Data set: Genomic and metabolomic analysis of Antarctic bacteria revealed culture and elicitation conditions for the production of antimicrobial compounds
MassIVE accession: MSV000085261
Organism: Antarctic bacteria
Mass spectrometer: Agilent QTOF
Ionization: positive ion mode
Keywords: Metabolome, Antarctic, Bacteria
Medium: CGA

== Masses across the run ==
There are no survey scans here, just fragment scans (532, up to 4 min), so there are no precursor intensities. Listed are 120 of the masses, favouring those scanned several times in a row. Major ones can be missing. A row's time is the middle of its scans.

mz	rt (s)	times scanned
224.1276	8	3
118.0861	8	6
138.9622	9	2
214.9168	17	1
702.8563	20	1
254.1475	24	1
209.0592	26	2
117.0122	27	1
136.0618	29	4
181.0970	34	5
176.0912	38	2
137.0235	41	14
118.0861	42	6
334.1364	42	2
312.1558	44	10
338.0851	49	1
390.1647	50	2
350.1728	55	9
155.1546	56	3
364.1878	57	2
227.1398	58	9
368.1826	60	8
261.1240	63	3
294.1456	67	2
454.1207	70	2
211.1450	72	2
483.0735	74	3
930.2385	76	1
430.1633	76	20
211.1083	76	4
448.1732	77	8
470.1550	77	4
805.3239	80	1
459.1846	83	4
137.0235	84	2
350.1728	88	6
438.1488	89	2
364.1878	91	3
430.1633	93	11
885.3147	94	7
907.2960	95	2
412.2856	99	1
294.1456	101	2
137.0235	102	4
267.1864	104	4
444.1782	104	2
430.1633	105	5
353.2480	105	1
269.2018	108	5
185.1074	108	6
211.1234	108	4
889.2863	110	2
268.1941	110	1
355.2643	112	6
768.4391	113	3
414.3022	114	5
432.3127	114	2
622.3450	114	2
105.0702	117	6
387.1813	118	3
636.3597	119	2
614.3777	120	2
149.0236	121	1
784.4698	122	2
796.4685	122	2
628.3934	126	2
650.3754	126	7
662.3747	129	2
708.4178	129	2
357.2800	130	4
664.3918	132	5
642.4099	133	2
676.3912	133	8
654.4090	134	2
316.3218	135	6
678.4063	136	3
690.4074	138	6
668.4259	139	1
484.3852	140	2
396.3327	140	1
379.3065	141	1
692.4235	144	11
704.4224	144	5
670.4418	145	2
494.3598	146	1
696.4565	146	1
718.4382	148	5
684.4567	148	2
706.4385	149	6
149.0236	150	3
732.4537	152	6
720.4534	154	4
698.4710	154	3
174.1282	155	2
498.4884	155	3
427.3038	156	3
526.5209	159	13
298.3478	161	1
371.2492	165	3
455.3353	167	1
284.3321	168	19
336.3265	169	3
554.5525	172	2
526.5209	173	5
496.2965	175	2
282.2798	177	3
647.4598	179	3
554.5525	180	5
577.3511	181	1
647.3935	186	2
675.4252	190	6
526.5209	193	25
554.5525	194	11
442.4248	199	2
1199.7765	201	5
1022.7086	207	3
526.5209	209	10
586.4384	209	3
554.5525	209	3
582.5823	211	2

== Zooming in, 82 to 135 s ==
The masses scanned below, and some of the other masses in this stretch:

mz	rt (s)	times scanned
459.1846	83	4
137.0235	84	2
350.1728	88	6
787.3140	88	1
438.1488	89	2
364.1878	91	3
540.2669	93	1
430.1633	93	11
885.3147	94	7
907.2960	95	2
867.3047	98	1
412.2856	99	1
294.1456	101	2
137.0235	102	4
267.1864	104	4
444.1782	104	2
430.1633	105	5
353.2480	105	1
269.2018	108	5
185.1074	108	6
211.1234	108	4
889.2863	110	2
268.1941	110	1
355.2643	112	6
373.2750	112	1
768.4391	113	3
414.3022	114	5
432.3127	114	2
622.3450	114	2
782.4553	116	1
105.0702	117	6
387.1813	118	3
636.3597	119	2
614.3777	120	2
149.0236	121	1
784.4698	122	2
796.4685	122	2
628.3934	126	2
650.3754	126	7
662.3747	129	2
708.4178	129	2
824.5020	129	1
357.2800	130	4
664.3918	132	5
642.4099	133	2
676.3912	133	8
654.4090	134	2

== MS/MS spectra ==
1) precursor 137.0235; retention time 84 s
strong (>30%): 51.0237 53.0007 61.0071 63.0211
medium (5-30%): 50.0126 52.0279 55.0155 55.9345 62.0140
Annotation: Ion formula C7H5O3+; adduct and structure open.
Assigned peaks:
- 63.0211 C5H3+ (C2H2O3 lost)
- 53.0007 C3HO+ (C4H4O2 lost)
- 51.0237 C4H3+ (C3H2O3 lost)

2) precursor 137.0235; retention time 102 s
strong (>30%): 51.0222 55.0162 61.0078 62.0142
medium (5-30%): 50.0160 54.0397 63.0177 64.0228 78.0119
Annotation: Ion formula C7H5O3+; adduct and structure open.
Assigned peaks:
- 55.0162 C3H3O+ (C4H2O2 lost)
- 51.0222 C4H3+ (C3H2O3 lost)

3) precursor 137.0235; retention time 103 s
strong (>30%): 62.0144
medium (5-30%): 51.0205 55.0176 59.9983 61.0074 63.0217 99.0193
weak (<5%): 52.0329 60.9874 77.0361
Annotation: Ion formula C7H5O3+; adduct and structure open.
Assigned peaks:
- 63.0217 C5H3+ (C2H2O3 lost)
- 55.0176 C3H3O+ (C4H2O2 lost)

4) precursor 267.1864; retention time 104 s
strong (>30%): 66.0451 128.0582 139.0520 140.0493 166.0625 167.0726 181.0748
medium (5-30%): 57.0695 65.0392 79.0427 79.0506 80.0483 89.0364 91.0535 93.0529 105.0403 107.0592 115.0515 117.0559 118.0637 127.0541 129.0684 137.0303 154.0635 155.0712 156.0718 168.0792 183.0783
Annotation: Ion formula C18H23N2+; adduct and structure open. This scan alone may not settle the call.
Assigned peaks:
- 181.0748 C12H9N2+ (C6H14 lost)
- 168.0792 C12H10N+ (C6H13N lost)
- 154.0635 C11H8N+ (C7H15N lost)
- 140.0493 C10H6N+ (C8H17N lost)
- 129.0684 C10H9+ (C8H14N2 lost)
- 127.0541 C10H7+ (C8H16N2 lost)
- 118.0637 C8H8N+ (C10H15N lost)
- 107.0592 C6H7N2+ (C12H16 lost)
- 91.0535 C7H7+ (C11H16N2 lost)
- 80.0483 C5H6N+ (C13H17N lost)
- 65.0392 C5H5+
- 57.0695 C4H9+

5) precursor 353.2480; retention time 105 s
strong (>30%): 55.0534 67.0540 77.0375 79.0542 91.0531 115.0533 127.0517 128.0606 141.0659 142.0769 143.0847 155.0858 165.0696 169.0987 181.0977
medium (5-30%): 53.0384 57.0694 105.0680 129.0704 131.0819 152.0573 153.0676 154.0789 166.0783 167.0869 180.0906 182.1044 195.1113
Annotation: Ion C24H33O2+, likely [M+H]+ of C24H32O2; structure open.
Assigned peaks:
- 165.0696 C13H9+ (C11H24O2 lost)
- 155.0858 C12H11+ (C12H22O2 lost)
- 143.0847 C11H11+
- 129.0704 C10H9+
- 115.0533 C9H7+
- 105.0680 C8H9+
- 91.0531 C7H7+
- 79.0542 C6H7+
- 77.0375 C6H5+
- 67.0540 C5H7+
- 57.0694 C4H9+
- 55.0534 C4H7+
- 53.0384 C4H5+
Chance of each structure for C24H32O2 [M+H]+:
- CC(C=CC1CC1(C)c1ccc2c(c1)C(C)(C)CCC2(C)C)=CC(=O)O (27%)
- CC(C=CCC1CCc2cc3c(cc21)C(C)(C)CCC3(C)C)=CC(=O)O (4%)
- CC(C=CC1CC1c1cc2c(cc1C)C(C)(C)CCC2(C)C)=CC(=O)O (4%)
- other (65%)

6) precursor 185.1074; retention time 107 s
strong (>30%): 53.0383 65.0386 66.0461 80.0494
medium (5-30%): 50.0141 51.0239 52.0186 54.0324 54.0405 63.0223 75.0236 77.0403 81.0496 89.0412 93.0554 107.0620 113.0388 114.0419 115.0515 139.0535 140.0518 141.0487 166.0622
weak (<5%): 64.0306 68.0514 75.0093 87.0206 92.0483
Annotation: Ion C12H13N2+, likely [M+H]+ of C12H12N2; structure open.
Assigned peaks:
- 139.0535 C11H7+ (CH6N2 lost)
- 113.0388 C9H5+ (C3H8N2 lost)
- 92.0483 C6H6N+ (C6H7N lost)
- 80.0494 C5H6N+ (C7H7N lost)
- 65.0386 C5H5+ (C7H8N2 lost)
- 63.0223 C5H3+ (C7H10N2 lost)
- 54.0324 C3H4N+ (C9H9N lost)
- 53.0383 C4H5+ (C8H8N2 lost)
- 52.0186 C3H2N+ (C9H11N lost)
- 51.0239 C4H3+ (C8H10N2 lost)

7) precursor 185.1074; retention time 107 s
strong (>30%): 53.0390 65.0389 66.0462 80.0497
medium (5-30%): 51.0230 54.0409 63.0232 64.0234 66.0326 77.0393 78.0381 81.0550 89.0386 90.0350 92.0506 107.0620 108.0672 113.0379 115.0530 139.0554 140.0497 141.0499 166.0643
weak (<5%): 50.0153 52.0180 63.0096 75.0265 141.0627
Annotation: Ion C12H13N2+, likely [M+H]+ of C12H12N2; structure open.
Assigned peaks:
- 140.0497 C10H6N+ (C2H7N lost)
- 139.0554 C11H7+ (CH6N2 lost)
- 115.0530 C9H7+ (C3H6N2 lost)
- 113.0379 C9H5+ (C3H8N2 lost)
- 92.0506 C6H6N+ (C6H7N lost)
- 90.0350 C6H4N+ (C6H9N lost)
- 89.0386 C7H5+ (C5H8N2 lost)
- 80.0497 C5H6N+ (C7H7N lost)
- 77.0393 C6H5+ (C6H8N2 lost)
- 66.0326 C4H4N+ (C8H9N lost)
- 65.0389 C5H5+ (C7H8N2 lost)
- 63.0232 C5H3+ (C7H10N2 lost)
- 53.0390 C4H5+ (C8H8N2 lost)
- 51.0230 C4H3+ (C8H10N2 lost)

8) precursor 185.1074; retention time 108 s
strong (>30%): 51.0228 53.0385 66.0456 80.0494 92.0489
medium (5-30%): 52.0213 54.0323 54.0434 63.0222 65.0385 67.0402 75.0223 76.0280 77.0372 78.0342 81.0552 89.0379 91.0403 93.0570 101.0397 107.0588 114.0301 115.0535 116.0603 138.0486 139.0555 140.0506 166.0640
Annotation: Ion C12H13N2+, likely [M+H]+ of C12H12N2; structure open.
Assigned peaks:
- 140.0506 C10H6N+ (C2H7N lost)
- 115.0535 C9H7+ (C3H6N2 lost)
- 107.0588 C6H7N2+ (C6H6 lost)
- 101.0397 C8H5+ (C4H8N2 lost)
- 92.0489 C6H6N+ (C6H7N lost)
- 89.0379 C7H5+ (C5H8N2 lost)
- 80.0494 C5H6N+ (C7H7N lost)
- 78.0342 C5H4N+ (C7H9N lost)
- 77.0372 C6H5+ (C6H8N2 lost)
- 65.0385 C5H5+ (C7H8N2 lost)
- 63.0222 C5H3+ (C7H10N2 lost)
- 54.0323 C3H4N+ (C9H9N lost)
- 53.0385 C4H5+ (C8H8N2 lost)
- 51.0228 C4H3+ (C8H10N2 lost)

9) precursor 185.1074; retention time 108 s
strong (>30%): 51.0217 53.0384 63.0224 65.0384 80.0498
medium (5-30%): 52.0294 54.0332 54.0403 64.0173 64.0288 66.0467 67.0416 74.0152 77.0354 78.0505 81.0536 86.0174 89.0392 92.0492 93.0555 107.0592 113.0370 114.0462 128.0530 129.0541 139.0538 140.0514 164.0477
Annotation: Ion C12H13N2+, likely [M+H]+ of C12H12N2; structure open.
Assigned peaks:
- 139.0538 C11H7+ (CH6N2 lost)
- 113.0370 C9H5+ (C3H8N2 lost)
- 107.0592 C6H7N2+ (C6H6 lost)
- 92.0492 C6H6N+ (C6H7N lost)
- 89.0392 C7H5+ (C5H8N2 lost)
- 80.0498 C5H6N+ (C7H7N lost)
- 65.0384 C5H5+ (C7H8N2 lost)
- 64.0173 C4H2N+ (C8H11N lost)
- 63.0224 C5H3+ (C7H10N2 lost)
- 54.0332 C3H4N+ (C9H9N lost)
- 53.0384 C4H5+ (C8H8N2 lost)
- 51.0217 C4H3+ (C8H10N2 lost)

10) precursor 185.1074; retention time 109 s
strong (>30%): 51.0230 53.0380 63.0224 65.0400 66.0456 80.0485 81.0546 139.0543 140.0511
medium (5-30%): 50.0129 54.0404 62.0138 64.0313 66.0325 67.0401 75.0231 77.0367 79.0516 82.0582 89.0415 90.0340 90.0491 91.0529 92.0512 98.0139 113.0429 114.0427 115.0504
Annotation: Ion C12H13N2+, likely [M+H]+ of C12H12N2; structure open.
Assigned peaks:
- 139.0543 C11H7+ (CH6N2 lost)
- 91.0529 C7H7+ (C5H6N2 lost)
- 90.0340 C6H4N+ (C6H9N lost)
- 80.0485 C5H6N+ (C7H7N lost)
- 77.0367 C6H5+ (C6H8N2 lost)
- 66.0325 C4H4N+ (C8H9N lost)
- 63.0224 C5H3+ (C7H10N2 lost)
- 53.0380 C4H5+ (C8H8N2 lost)
- 51.0230 C4H3+ (C8H10N2 lost)

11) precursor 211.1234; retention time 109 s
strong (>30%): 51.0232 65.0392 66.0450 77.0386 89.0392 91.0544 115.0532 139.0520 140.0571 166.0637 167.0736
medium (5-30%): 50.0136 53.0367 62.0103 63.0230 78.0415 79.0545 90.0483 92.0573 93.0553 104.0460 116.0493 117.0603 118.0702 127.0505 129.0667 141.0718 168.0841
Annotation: Ion C14H15N2+, likely [M+H]+ of C14H14N2; structure open.
Assigned peaks:
- 166.0637 C12H8N+ (C2H7N lost)
- 116.0493 C8H6N+ (C6H9N lost)
- 115.0532 C9H7+ (C5H8N2 lost)
- 91.0544 C7H7+ (C7H8N2 lost)
- 89.0392 C7H5+ (C7H10N2 lost)
- 79.0545 C6H7+ (C8H8N2 lost)
- 77.0386 C6H5+ (C8H10N2 lost)
- 65.0392 C5H5+ (C9H10N2 lost)
- 63.0230 C5H3+ (C9H12N2 lost)
- 51.0232 C4H3+ (C10H12N2 lost)
Chance of each structure for C14H14N2 [M+H]+:
- N,N-diphenylaziridin-1-amine, c1ccc(N(c2ccccc2)N2CC2)cc1 (7%)
- 2-ethenyl-1,1-diphenylhydrazine, C=CNN(c1ccccc1)c1ccccc1 (5%)
- other (88%)

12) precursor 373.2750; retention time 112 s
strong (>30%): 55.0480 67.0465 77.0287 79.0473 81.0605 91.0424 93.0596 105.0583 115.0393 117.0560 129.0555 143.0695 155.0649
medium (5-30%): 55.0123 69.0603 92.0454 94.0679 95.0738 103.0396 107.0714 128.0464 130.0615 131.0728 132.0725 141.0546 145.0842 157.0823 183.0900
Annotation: Ion formula C24H37O3+; adduct and structure open. This scan alone may not settle the call. Much of the strong signal is not assigned to this ion.

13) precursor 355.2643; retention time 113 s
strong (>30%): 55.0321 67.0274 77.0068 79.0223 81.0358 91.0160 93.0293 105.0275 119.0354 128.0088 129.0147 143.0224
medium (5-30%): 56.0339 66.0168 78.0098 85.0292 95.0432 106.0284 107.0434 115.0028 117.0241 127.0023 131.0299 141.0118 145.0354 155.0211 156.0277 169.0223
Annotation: By mass alone: 127.0023 C5H3O4+, 115.0028 C4H3O4+, 85.0292 C4H5O2+, 67.0274 C3H3N2+.

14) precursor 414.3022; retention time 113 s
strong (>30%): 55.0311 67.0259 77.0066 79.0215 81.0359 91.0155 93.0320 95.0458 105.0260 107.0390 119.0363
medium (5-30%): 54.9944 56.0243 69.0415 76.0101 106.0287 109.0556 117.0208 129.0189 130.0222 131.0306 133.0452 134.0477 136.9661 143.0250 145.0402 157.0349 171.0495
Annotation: Best ion formula, uncertain: C26H40NO3+. This scan alone may not settle the call. Much of the strong signal is not assigned to this ion.

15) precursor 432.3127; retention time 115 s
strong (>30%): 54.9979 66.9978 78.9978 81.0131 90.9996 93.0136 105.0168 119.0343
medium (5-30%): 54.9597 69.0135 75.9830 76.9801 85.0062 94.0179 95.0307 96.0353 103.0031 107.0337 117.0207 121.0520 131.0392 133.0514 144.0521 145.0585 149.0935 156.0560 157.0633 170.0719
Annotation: Best ion formula, uncertain: C26H42NO4+. This scan alone may not settle the call. Much of the strong signal is not assigned to this ion.

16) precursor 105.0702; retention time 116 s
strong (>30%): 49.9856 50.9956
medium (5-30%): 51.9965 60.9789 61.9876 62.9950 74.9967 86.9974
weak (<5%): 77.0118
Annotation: Best ion formula, uncertain: C8H9+. Much of the strong signal is not assigned to this ion.

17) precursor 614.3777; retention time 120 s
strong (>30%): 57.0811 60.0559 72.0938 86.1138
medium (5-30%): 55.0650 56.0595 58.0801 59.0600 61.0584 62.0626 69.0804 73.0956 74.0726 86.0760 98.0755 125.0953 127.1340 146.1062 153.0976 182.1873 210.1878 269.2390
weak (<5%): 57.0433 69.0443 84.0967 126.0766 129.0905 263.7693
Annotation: By mass alone: 74.0726 C2H8N3+, 59.0600 C2H7N2+.

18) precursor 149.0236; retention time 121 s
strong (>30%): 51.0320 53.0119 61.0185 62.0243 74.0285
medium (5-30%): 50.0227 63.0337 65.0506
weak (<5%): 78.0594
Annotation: Best ion formula, uncertain: C8H5O3+. Much of the strong signal is not assigned to this ion.

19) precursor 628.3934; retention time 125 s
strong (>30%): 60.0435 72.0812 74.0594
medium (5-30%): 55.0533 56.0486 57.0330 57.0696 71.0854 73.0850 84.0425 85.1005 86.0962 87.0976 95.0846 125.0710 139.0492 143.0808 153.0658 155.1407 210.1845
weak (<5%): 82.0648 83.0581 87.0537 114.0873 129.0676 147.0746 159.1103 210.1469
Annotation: By mass alone: 86.0962 C5H12N+, 85.1005 C6H13+, 74.0594 C3H8NO+, 72.0812 C4H10N+, 71.0854 C5H11+, 60.0435 C2H6NO+, 57.0696 C4H9+, 57.0330 C3H5O+, 56.0486 C3H6N+, 55.0533 C4H7+. Commonly read as 86.0962 (leucine or isoleucine immonium), though other structures fit.

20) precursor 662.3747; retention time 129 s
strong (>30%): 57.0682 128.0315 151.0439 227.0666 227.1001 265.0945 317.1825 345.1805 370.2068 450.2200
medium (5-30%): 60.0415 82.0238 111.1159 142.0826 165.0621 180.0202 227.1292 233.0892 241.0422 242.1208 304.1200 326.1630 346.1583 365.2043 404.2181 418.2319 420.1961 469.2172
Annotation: By mass alone: 111.1159 C8H15+, 57.0682 C4H9+.

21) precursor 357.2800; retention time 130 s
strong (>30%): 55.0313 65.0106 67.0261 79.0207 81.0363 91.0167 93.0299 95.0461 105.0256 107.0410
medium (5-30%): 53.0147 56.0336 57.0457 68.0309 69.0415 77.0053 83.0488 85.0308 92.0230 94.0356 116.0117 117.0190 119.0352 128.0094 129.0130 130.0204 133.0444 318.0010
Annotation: By mass alone: 57.0457 C2H5N2+, 53.0147 C2HN2+.

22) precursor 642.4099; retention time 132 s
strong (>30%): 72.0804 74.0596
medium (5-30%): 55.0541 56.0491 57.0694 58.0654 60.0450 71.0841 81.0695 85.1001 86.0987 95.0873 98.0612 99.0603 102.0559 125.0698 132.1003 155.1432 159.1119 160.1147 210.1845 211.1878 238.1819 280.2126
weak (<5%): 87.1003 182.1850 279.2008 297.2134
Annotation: Best ion formula, uncertain: C31H56N5O9+.
Assigned peaks:
- 279.2008 C11H27N4O4+
- 210.1845 C13H24NO+
- 159.1119 C7H15N2O2+
- 155.1432 C10H19O+
- 125.0698 C6H9N2O+
- 102.0559 C4H8NO2+
- 98.0612 C5H8NO+
- 85.1001 C6H13+
- 81.0695 C6H9+
- 74.0596 C3H8NO+
- 72.0804 C4H10N+
- 71.0841 C5H11+
- 60.0450 C2H6NO+
- 58.0654 C3H8N+
- 57.0694 C4H9+
- 56.0491 C3H6N+
- 55.0541 C4H7+

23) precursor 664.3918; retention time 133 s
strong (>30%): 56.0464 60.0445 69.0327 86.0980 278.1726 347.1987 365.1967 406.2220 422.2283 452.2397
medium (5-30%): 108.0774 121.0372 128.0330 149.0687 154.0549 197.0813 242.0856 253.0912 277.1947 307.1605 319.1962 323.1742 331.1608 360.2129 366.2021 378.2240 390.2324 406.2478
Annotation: Best ion formula, uncertain: C31H55N5NaO9+. Another ion of the same compound would help confirm this.
Assigned peaks:
- 406.2478 C16H37N3NaO7+
- 277.1947 C21H25+
- 149.0687 C6H10N2NaO+
- 121.0372 C4H6N2NaO+
- 69.0327 C4H5O+
- 60.0445 C2H6NO+

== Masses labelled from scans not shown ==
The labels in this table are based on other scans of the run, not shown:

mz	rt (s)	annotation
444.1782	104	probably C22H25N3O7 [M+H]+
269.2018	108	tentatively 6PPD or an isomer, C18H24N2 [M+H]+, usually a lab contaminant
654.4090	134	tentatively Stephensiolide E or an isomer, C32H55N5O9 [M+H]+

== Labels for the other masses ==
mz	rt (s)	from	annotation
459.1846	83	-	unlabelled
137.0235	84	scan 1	C7H5O3+
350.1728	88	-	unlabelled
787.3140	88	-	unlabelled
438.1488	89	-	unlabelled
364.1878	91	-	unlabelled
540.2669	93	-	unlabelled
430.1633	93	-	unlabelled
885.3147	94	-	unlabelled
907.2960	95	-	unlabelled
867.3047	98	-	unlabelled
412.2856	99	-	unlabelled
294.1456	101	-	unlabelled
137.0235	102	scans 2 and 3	C7H5O3+
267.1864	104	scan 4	probably C18H23N2+
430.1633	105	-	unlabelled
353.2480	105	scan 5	probably C24H32O2 [M+H]+
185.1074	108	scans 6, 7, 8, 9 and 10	probably C12H12N2 [M+H]+
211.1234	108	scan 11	probably C14H14N2 [M+H]+
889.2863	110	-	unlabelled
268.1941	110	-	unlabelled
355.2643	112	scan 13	unlabelled
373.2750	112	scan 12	probably C24H37O3+ (the spectrum may be mixed)
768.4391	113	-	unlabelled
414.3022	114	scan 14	tentatively C26H40NO3+ (the spectrum may be mixed)
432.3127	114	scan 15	tentatively C26H42NO4+ (the spectrum may be mixed)
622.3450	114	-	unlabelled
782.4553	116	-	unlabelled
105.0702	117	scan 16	tentatively C8H9+ (the spectrum may be mixed)
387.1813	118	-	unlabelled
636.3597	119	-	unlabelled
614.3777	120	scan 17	unlabelled
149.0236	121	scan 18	tentatively C8H5O3+ (the spectrum may be mixed)
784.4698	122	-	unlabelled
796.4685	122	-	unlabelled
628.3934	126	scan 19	unlabelled
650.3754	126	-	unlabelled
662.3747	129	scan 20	unlabelled
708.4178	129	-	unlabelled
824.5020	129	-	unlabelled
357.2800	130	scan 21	unlabelled
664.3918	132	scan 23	tentatively C31H55N5NaO9+
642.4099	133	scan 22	tentatively C31H56N5O9+
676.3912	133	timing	probably [M+Na]+ of the molecule that gives 654.4090 (tentatively Stephensiolide E or an isomer)

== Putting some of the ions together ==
- At 134 s, 2 masses probably come from one molecule, tentatively Stephensiolide E or an isomer (C32H55N5O9): 654.4090 [M+H]+ and 676.3912 [M+Na]+.